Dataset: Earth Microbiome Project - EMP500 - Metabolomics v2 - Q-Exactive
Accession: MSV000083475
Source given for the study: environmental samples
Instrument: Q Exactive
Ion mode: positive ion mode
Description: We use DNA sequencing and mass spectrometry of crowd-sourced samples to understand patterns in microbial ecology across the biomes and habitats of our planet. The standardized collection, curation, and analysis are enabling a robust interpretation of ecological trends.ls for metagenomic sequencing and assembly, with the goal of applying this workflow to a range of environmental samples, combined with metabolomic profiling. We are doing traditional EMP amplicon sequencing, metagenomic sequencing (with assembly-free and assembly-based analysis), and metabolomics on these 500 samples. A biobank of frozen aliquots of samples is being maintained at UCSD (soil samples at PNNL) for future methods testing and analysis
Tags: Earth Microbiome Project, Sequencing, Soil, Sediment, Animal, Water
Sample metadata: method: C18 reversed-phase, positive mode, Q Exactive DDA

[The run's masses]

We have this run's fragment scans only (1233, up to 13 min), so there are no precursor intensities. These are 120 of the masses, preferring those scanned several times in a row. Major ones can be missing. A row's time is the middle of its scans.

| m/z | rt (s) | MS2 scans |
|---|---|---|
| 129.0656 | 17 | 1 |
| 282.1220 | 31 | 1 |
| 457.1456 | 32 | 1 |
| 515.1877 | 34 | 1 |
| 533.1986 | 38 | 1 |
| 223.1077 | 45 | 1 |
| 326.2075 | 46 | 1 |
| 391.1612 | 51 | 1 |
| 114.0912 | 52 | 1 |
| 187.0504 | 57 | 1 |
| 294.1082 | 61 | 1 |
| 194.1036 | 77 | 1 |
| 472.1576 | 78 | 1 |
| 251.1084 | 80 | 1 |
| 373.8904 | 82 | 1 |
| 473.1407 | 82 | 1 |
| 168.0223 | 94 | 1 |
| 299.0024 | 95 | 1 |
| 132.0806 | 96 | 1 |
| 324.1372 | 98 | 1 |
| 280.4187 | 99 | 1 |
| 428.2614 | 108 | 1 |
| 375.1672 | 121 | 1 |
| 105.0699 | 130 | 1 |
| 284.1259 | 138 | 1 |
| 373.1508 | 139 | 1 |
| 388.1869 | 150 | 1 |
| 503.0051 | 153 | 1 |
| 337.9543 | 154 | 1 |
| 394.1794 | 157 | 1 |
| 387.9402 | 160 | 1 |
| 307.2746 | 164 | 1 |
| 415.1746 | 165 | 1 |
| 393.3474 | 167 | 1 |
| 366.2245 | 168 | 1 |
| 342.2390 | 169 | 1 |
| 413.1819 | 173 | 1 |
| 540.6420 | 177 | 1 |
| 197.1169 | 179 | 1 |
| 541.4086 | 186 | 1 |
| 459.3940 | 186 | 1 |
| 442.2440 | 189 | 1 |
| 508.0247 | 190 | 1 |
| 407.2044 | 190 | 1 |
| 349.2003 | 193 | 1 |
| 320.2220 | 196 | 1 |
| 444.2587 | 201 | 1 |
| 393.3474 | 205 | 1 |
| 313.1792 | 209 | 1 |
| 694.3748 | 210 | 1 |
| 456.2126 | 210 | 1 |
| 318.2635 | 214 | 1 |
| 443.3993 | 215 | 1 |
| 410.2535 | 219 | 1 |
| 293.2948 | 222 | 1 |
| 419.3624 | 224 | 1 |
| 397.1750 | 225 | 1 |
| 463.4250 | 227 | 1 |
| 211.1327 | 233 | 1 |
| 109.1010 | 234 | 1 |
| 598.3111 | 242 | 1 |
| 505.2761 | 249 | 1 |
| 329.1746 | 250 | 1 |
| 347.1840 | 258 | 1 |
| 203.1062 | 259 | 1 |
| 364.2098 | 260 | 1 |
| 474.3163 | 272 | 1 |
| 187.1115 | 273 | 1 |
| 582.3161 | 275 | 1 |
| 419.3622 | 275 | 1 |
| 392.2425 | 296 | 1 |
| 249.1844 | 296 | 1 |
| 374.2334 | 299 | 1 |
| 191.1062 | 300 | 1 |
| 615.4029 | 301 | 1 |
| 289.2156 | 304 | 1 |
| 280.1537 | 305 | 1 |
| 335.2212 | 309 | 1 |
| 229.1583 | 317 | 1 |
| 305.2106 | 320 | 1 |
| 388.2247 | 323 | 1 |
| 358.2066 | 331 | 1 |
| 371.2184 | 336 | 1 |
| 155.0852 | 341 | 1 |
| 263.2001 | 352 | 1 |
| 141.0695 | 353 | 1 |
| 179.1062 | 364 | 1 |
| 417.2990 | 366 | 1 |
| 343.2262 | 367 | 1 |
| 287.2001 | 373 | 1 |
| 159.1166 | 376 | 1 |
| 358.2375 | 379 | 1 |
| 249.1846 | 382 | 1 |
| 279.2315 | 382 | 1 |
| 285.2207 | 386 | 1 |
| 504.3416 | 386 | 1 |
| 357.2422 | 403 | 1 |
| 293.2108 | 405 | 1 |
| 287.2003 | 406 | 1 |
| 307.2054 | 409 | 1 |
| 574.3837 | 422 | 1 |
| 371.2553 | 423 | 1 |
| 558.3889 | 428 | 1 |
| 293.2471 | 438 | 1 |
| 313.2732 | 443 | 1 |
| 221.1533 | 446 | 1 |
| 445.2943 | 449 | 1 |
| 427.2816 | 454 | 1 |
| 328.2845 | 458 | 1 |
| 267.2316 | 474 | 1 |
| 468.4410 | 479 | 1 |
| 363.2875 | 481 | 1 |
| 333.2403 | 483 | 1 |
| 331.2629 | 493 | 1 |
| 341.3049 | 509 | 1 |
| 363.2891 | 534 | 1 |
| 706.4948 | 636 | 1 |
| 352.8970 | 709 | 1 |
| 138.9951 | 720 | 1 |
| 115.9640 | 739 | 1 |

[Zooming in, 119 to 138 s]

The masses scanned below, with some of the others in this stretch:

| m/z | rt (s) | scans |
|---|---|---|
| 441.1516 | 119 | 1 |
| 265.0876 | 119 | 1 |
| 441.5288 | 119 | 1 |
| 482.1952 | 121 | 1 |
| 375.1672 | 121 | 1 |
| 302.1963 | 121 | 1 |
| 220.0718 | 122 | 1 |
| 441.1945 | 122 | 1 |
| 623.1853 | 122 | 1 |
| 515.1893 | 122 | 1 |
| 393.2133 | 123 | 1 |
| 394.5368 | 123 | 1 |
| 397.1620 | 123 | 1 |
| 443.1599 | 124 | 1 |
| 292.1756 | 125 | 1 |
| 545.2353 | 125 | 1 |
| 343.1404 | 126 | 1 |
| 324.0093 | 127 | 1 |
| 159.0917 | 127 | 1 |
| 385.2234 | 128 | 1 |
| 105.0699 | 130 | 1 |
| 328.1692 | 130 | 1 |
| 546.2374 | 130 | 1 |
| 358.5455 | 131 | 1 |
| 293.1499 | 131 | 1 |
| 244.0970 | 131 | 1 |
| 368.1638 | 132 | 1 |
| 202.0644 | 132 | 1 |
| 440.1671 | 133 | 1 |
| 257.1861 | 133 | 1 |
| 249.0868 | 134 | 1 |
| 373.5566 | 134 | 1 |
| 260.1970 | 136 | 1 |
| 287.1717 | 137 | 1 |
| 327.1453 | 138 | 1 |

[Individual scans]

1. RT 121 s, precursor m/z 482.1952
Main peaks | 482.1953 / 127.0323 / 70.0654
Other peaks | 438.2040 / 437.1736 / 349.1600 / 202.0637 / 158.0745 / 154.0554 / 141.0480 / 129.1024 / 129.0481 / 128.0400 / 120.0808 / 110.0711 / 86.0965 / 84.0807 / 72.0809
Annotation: Precursor loses CH3NO to 437.1736. By mass alone: 129.1024 C6H13N2O+, 120.0808 C8H10N+, 110.0711 C5H8N3+, 86.0965 C5H12N+, 84.0807 C5H10N+, 72.0809 C4H10N+, 70.0654 C4H8N+. Possible markers: 110.0711 (histidine immonium), 86.0965 (leucine or isoleucine immonium), 84.0807 (lysine or pipecolate immonium). Ranked ion formulas (unconfirmed): C22H32N3O7S+, score 0.40. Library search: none.

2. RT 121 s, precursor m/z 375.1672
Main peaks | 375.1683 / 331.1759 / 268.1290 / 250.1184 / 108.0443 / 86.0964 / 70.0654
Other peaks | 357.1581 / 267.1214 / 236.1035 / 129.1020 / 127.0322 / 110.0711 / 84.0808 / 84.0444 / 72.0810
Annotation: By mass alone: 129.1020 C6H13N2O+, 110.0711 C5H8N3+, 108.0443 C6H6NO+, 86.0964 C5H12N+, 84.0808 C5H10N+, 72.0810 C4H10N+, 70.0654 C4H8N+. Possible markers: 86.0964 (leucine or isoleucine immonium), 70.0654 (proline immonium). Formula: undetermined. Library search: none.

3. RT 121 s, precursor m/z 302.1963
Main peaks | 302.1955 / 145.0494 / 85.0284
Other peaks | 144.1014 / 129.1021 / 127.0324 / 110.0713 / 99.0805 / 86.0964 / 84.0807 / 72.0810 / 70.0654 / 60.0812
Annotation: CAR 8:1;O, C15H27NO5, [M+H]+; acylcarnitine by its class-specific fragments.
Peak assignments:
- m/z 60.0812 C3H10N+
- m/z 70.0654 C4H8N+
- m/z 72.0810 C4H10N+
- m/z 84.0807 C5H10N+
- m/z 85.0284 C4H5O2+
- m/z 86.0964 C5H12N+
- m/z 99.0805 C6H11O+
- m/z 144.1014 C7H14NO2+
- m/z 145.0494 C6H9O4+
- m/z 302.1955 precursor

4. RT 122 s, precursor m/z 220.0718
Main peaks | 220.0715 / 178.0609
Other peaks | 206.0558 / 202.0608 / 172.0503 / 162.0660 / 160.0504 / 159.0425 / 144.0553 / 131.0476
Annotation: C10H10N3O3+; most likely C10H9N3O3 as [M+H]+. No structure assigned. (p = 0.87).
Peak assignments:
- m/z 144.0553 C8H6N3+ (loss of C2H4O3)
- m/z 160.0504 C8H6N3O+ (loss of C2H4O2)
- m/z 162.0660 C8H8N3O+ (loss of C2H2O2)
- m/z 172.0503 C9H6N3O+ (loss of CH4O2)
- m/z 178.0609 C8H8N3O2+ (loss of C2H2O)
- m/z 202.0608 C10H8N3O2+ (loss of H2O)
- m/z 206.0558 C9H8N3O3+ (loss of CH2)
- m/z 220.0715 precursor

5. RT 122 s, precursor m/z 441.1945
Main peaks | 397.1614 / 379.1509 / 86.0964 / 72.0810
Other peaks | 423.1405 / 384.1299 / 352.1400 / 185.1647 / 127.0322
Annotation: By mass alone: 86.0964 C5H12N+, 72.0810 C4H10N+. Possible markers: 86.0964 (leucine or isoleucine immonium). Formula: undetermined. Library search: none.

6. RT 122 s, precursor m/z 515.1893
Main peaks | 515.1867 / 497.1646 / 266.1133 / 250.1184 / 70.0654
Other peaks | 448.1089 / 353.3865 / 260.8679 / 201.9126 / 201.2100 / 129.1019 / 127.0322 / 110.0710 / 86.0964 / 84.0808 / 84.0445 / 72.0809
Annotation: By mass alone: 129.1019 C6H13N2O+, 110.0710 C5H8N3+, 86.0964 C5H12N+, 84.0808 C5H10N+, 84.0445 C4H6NO+, 72.0809 C4H10N+, 70.0654 C4H8N+. Possible markers: 86.0964 (leucine or isoleucine immonium), 84.0808 (lysine or pipecolate immonium), 70.0654 (proline immonium). Formula: undetermined. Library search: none.

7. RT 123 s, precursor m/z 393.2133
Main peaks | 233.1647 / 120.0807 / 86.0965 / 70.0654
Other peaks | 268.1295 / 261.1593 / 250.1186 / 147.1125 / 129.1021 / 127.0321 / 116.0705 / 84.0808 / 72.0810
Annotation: [M+H]+ of C19H28N4O5; a weak lead is Leu-Phe-Asn, CC(C)CC(N)C(=O)NC(Cc1ccccc1)C(=O)NC(CC(N)=O)C(=O)O or something close to it. (p = 0.52). Class: Polypeptides.
Candidates for C19H28N4O5 [M+H]+, with the chance of each:
- Leu-Phe-Asn, CC(C)CC(N)C(=O)NC(Cc1ccccc1)C(=O)NC(CC(N)=O)C(=O)O 0.07
- Ile-Phe-Asn, CCC(C)C(N)C(=O)NC(Cc1ccccc1)C(=O)NC(CC(N)=O)C(=O)O 0.04
- none of these 0.89
Peak assignments:
- m/z 70.0654 C4H8N+
- m/z 72.0810 C4H10N+
- m/z 84.0808 C5H10N+
- m/z 86.0965 C5H12N+
- m/z 116.0705 C5H10NO2+
- m/z 120.0807 C8H10N+
- m/z 129.1021 C6H13N2O+
- m/z 147.1125 C6H15N2O2+
- m/z 233.1647 C14H21N2O+
- m/z 250.1186 C12H16N3O3+
- m/z 261.1593 C15H21N2O2+
- m/z 268.1295 C12H18N3O4+

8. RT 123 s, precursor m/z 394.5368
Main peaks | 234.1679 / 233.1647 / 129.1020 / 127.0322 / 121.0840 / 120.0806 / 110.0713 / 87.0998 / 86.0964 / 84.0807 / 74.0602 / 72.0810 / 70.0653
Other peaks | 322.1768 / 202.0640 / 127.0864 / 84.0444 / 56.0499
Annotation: By mass alone: 129.1020 C6H13N2O+, 127.0864 C6H11N2O+, 120.0806 C8H10N+, 110.0713 C5H8N3+, 86.0964 C5H12N+, 84.0807 C5H10N+, 84.0444 C4H6NO+, 74.0602 C3H8NO+, 72.0810 C4H10N+, 70.0653 C4H8N+, 56.0499 C3H6N+. Possible markers: 120.0806 (phenylalanine immonium), 110.0713 (histidine immonium), 86.0964 (leucine or isoleucine immonium). Formula: undetermined. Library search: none.

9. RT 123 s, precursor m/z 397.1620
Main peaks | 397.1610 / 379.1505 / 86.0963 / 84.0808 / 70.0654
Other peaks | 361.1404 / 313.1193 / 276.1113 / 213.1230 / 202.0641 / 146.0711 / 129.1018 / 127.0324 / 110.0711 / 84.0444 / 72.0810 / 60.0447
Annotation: Precursor loses H2O to 379.1505. By mass alone: 129.1018 C6H13N2O+, 110.0711 C5H8N3+, 86.0963 C5H12N+, 84.0808 C5H10N+, 84.0444 C4H6NO+, 72.0810 C4H10N+, 70.0654 C4H8N+. Possible markers: 86.0963 (leucine or isoleucine immonium), 84.0808 (lysine or pipecolate immonium), 70.0654 (proline immonium). Ranked ion formulas (unconfirmed): C19H21N6O4+, score 0.21. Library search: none.

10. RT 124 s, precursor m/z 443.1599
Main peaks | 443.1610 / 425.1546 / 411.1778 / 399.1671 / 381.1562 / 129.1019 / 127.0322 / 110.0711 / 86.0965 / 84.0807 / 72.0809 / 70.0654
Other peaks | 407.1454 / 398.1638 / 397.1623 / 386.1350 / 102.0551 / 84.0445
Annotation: By mass alone: 129.1019 C6H13N2O+, 110.0711 C5H8N3+, 102.0551 C4H8NO2+, 86.0965 C5H12N+, 84.0807 C5H10N+, 84.0445 C4H6NO+, 72.0809 C4H10N+, 70.0654 C4H8N+. Possible markers: 110.0711 (histidine immonium), 86.0965 (leucine or isoleucine immonium), 84.0807 (lysine or pipecolate immonium). Formula: undetermined. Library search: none.

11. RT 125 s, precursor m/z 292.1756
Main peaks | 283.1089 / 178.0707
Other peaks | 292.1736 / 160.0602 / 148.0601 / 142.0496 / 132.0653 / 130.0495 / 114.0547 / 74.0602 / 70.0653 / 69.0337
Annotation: Tentative composition C13H26NO6+. (p = 0.53).
Peak assignments:
- m/z 69.0337 C4H5O+
- m/z 70.0653 C4H8N+
- m/z 74.0602 C3H8NO+
- m/z 114.0547 C5H8NO2+
- m/z 130.0495 C5H8NO3+
- m/z 132.0653 C5H10NO3+
- m/z 142.0496 C6H8NO3+
- m/z 148.0601 C5H10NO4+
- m/z 160.0602 C6H10NO4+
- m/z 178.0707 C6H12NO5+
- m/z 292.1736 precursor

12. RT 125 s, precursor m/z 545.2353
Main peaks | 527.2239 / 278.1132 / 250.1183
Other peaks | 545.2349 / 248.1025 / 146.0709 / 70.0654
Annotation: Precursor loses H2O to 527.2239. By mass alone: 146.0709 C8H8N3+, 70.0654 C4H8N+. Ranked ion formulas (unconfirmed): C25H33N6O8+, score 0.24. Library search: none.

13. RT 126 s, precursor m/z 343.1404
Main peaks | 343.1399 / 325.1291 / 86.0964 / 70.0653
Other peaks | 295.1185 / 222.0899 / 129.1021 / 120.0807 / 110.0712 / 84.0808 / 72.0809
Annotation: Precursor loses H2O to 325.1291. Ranked ion formulas (unconfirmed): C17H19N4O4+, score 0.61. The first would be C17H18N4O4 as [M+H]+. Under C17H19N4O4+: peaks explained: 325.1291 C17H17N4O3+, 295.1185 C16H15N4O2+, 129.1021 C6H13N2O+, 120.0807 C8H10N+, 110.0712 C5H8N3+, 86.0964 C5H12N+, 84.0808 C5H10N+, 72.0809 C4H10N+, 70.0653 C4H8N+. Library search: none.

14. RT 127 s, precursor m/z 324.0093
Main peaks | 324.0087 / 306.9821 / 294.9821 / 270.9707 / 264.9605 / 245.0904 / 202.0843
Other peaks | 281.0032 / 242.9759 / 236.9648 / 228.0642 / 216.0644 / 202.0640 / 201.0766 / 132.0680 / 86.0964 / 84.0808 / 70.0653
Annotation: C11H11BrN5O2+; most likely C11H10BrN5O2 as [M+H]+. No structure assigned. (p = 0.97). Class: Pyrroloazepines.
Peak assignments:
- m/z 70.0653 C4H8N+
- m/z 201.0766 C10H9N4O+
- m/z 202.0843 C10H10N4O+•
- m/z 228.0642 C11H8N4O2+•
- m/z 236.9648 C9H6BrN2O+ (loss of C2H5N3O)
- m/z 242.9759 C8H8BrN2O2+ (loss of C3H3N3)
- m/z 245.0904 C11H11N5O2+•
- m/z 264.9605 C10H6BrN2O2+ (loss of CH5N3)
- m/z 281.0032 C10H10BrN4O+ (loss of HNCO)
- m/z 294.9821 C10H8BrN4O2+ (loss of CH3N)
- m/z 306.9821 C11H8BrN4O2+ (loss of NH3)
- m/z 324.0087 precursor

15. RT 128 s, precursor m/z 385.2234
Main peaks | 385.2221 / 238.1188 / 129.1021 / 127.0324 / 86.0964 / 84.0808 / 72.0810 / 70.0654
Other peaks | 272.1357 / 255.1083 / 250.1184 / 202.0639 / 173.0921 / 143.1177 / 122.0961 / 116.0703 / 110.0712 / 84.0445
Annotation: By mass alone: 173.0921 C7H13N2O3+, 143.1177 C7H15N2O+, 129.1021 C6H13N2O+, 122.0961 C8H12N+, 116.0703 C5H10NO2+, 110.0712 C5H8N3+, 86.0964 C5H12N+, 84.0808 C5H10N+, 84.0445 C4H6NO+, 72.0810 C4H10N+, 70.0654 C4H8N+. Possible markers: 110.0712 (histidine immonium), 86.0964 (leucine or isoleucine immonium), 84.0808 (lysine or pipecolate immonium). Ranked ion formulas (unconfirmed): C21H29N4O3+, score 0.24. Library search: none.

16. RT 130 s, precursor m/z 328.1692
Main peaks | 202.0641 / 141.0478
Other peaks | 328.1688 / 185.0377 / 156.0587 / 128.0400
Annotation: Ranked ion formulas (unconfirmed): C15H26N3O3S+, score 0.31. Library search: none.

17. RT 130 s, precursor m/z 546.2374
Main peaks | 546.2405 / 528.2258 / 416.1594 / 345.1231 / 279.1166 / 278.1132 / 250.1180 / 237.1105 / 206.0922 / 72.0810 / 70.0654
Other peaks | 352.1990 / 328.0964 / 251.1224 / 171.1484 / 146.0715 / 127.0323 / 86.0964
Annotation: Precursor loses H2O to 528.2258. By mass alone: 146.0715 C8H8N3+, 86.0964 C5H12N+, 72.0810 C4H10N+, 70.0654 C4H8N+. Possible markers: 70.0654 (proline immonium). Ranked ion formulas (unconfirmed): C34H32N3O4+, score 0.33; C26H36N5O6S+, score 0.26. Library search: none.

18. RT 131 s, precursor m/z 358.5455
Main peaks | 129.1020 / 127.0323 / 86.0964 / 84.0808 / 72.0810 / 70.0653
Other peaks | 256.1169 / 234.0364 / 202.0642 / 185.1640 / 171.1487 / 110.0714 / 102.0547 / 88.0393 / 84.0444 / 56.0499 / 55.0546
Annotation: By mass alone: 129.1020 C6H13N2O+, 110.0714 C5H8N3+, 102.0547 C4H8NO2+, 88.0393 C3H6NO2+, 86.0964 C5H12N+, 84.0808 C5H10N+, 84.0444 C4H6NO+, 72.0810 C4H10N+, 70.0653 C4H8N+, 56.0499 C3H6N+, 55.0546 C4H7+. Possible markers: 86.0964 (leucine or isoleucine immonium), 84.0808 (lysine or pipecolate immonium), 70.0653 (proline immonium). Formula: undetermined. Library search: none.

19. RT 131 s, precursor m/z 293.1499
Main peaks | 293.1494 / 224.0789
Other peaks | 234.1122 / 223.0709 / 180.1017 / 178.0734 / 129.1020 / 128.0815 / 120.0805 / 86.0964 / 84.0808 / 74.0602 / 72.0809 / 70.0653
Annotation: Ranked ion formulas (unconfirmed): C15H21N2O4+, score 0.65. The first would be C15H20N2O4 as [M+H]+. Under C15H21N2O4+: fragment formulas: 234.1122 C13H16NO3+, 223.0709 C10H11N2O4+, 180.1017 C10H14NO2+, 129.1020 C6H13N2O+, 120.0805 C8H10N+, 86.0964 C5H12N+, 84.0808 C5H10N+, 74.0602 C3H8NO+, 72.0809 C4H10N+, 70.0653 C4H8N+. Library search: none.

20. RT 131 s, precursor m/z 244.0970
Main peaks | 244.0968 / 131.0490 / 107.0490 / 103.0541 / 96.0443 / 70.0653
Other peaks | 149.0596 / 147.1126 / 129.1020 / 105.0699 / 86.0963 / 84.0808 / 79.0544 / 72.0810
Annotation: Tentative composition C14H14NO3+. (p = 0.86).
Peak assignments:
- m/z 70.0653 C4H8N+
- m/z 79.0544 C6H7+
- m/z 96.0443 C5H6NO+
- m/z 103.0541 C8H7+
- m/z 105.0699 C8H9+
- m/z 107.0490 C7H7O+
- m/z 131.0490 C9H7O+
- m/z 149.0596 C9H9O2+ (loss of C5H5NO)
- m/z 244.0968 precursor

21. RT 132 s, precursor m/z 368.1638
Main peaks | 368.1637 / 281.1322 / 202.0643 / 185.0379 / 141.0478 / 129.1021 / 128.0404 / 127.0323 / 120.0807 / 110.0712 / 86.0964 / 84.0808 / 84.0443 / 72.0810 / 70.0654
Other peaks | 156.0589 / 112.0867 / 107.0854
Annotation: Ranked ion formulas (unconfirmed): C17H26N3O4S+, score 0.62. The first would be C17H25N3O4S as [M+H]+. Under C17H26N3O4S+: fragments: 281.1322 C14H21N2O2S+, 156.0589 C6H10N3S+, 141.0478 C6H9N2S+, 129.1021 C6H13N2O+, 127.0323 C5H7N2S+, 120.0807 C8H10N+, 112.0867 C5H10N3+, 110.0712 C5H8N3+, 107.0854 C8H11+, 86.0964 C5H12N+, 84.0808 C5H10N+, 84.0443 C4H6NO+, 72.0810 C4H10N+, 70.0654 C4H8N+. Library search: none.

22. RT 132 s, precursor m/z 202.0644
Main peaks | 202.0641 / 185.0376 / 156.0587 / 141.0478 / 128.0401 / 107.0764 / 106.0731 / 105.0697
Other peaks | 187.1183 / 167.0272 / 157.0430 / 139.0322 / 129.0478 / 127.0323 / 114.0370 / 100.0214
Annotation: Composition C7H12N3O2S+; not identified further. (p = 1.00). Class: Carboxylic acids and derivatives.
Peak assignments:
- m/z 100.0214 C4H6NS+
- m/z 114.0370 C5H8NS+ (loss of C2H4N2O2)
- m/z 127.0323 C5H7N2S+ (loss of C2H5NO2)
- m/z 129.0478 C5H9N2S+ (loss of C2H3NO2)
- m/z 139.0322 C6H7N2S+ (loss of CH5NO2)
- m/z 141.0478 C6H9N2S+ (loss of CH3NO2)
- m/z 156.0587 C6H10N3S+ (loss of CH2O2)
- m/z 157.0430 C6H9N2OS+ (loss of CH3NO)
- m/z 167.0272 C7H7N2OS+ (loss of H2O + NH3)
- m/z 185.0376 C7H9N2O2S+ (loss of NH3)
- m/z 202.0641 precursor

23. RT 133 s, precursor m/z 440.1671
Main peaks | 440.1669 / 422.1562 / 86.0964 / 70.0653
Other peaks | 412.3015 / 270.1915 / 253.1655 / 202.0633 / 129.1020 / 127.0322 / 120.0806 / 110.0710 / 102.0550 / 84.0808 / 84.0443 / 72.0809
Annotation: Precursor loses H2O to 422.1562. By mass alone: 129.1020 C6H13N2O+, 120.0806 C8H10N+, 110.0710 C5H8N3+, 86.0964 C5H12N+, 84.0808 C5H10N+, 84.0443 C4H6NO+, 72.0809 C4H10N+, 70.0653 C4H8N+. Possible markers: 86.0964 (leucine or isoleucine immonium), 70.0653 (proline immonium). Formula: undetermined. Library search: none.

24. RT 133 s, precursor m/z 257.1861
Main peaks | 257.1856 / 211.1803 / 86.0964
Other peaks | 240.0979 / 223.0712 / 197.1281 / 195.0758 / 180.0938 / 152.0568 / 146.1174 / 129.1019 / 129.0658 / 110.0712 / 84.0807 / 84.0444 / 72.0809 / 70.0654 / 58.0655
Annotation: C13H25N2O3+; most likely C13H24N2O3 as [M+H]+. No structure assigned. (p = 0.73). Class: Carboxylic acids and derivatives.
Peak assignments:
- m/z 58.0655 C3H8N+
- m/z 70.0654 C4H8N+
- m/z 72.0809 C4H10N+
- m/z 84.0444 C4H6NO+
- m/z 84.0807 C5H10N+
- m/z 86.0964 C5H12N+
- m/z 129.0658 C5H9N2O2+
- m/z 129.1019 C6H13N2O+
- m/z 146.1174 C7H16NO2+
- m/z 197.1281 C10H17N2O2+ (loss of C3H8O)
- m/z 211.1803 C12H23N2O+ (loss of CH2O2)
- m/z 257.1856 precursor

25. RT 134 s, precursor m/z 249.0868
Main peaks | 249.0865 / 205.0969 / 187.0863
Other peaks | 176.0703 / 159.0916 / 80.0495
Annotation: Composition C12H13N2O4+; not identified further. (p = 0.99).
Peak assignments:
- m/z 80.0495 C5H6N+
- m/z 159.0916 C10H11N2+ (loss of C2H2O4)
- m/z 176.0703 C10H10NO2+ (loss of C2H3NO2)
- m/z 187.0863 C11H11N2O+ (loss of CH2O3)
- m/z 205.0969 C11H13N2O2+ (loss of CO2)
- m/z 249.0865 precursor

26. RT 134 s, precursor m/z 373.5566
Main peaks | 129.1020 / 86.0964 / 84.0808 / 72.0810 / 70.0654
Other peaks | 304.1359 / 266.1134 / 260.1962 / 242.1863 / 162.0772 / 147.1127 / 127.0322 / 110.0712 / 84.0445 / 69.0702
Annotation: By mass alone: 162.0772 C7H8N5+, 147.1127 C6H15N2O2+, 129.1020 C6H13N2O+, 110.0712 C5H8N3+, 86.0964 C5H12N+, 84.0808 C5H10N+, 84.0445 C4H6NO+, 72.0810 C4H10N+, 70.0654 C4H8N+, 69.0702 C5H9+. Possible markers: 86.0964 (leucine or isoleucine immonium), 84.0808 (lysine or pipecolate immonium), 70.0654 (proline immonium). Formula: undetermined. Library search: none.

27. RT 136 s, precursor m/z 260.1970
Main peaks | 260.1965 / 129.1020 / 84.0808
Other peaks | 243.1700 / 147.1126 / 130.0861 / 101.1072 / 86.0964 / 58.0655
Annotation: Level 2: H-Lys-Leu-OH | C12H25N3O3 | [M+H]+ | CC(C)CC(NC(=O)C(N)CCCCN)C(=O)O Isomers are not excluded. Compound class: Organic acids and derivatives / Carboxylic acids and derivatives.
Peak assignments:
- m/z 84.0808 C5H10N+
- m/z 86.0964 C5H12N+
- m/z 101.1072 C5H13N2+
- m/z 129.1020 C6H13N2O+
- m/z 130.0861 C6H12NO2+
- m/z 147.1126 C6H15N2O2+
- m/z 243.1700 C12H23N2O3+ (loss of NH3)
- m/z 260.1965 precursor

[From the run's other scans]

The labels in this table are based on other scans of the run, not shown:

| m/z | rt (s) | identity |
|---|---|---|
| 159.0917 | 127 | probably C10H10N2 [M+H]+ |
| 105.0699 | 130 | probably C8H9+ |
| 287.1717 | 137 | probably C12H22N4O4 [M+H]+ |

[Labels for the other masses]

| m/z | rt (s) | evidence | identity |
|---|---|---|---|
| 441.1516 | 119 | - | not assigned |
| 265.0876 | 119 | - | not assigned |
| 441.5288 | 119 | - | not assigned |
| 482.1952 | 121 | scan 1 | not assigned |
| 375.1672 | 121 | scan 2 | not assigned |
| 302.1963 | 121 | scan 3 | CAR 8:1;O, C15H27NO5 [M+H]+ |
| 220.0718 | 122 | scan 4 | probably C10H9N3O3 [M+H]+ |
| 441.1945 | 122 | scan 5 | not assigned |
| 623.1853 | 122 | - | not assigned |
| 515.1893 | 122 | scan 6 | not assigned |
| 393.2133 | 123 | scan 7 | tentatively Leu-Phe-Asn or an isomer, C19H28N4O5 [M+H]+ |
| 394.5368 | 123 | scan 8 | not assigned |
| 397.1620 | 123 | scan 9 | not assigned |
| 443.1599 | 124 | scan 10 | not assigned |
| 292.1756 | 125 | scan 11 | tentatively C13H26NO6+ |
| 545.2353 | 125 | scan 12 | not assigned |
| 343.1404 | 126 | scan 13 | not assigned |
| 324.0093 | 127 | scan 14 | probably C11H10BrN5O2 [M+H]+ |
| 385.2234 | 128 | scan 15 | not assigned |
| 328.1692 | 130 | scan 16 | not assigned |
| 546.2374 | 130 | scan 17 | not assigned |
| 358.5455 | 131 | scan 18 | not assigned |
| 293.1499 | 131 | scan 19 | not assigned |
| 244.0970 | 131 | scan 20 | tentatively C14H14NO3+ |
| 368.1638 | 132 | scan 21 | not assigned |
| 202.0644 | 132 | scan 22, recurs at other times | C7H12N3O2S+ (perhaps background, or a peak's tail) |
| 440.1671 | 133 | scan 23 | not assigned |
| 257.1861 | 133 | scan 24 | probably C13H24N2O3 [M+H]+ |
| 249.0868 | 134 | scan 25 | C12H13N2O4+ |
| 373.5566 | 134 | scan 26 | not assigned |
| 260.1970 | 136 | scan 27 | putatively H-Lys-Leu-OH or an isomer, C12H25N3O3 [M+H]+ |
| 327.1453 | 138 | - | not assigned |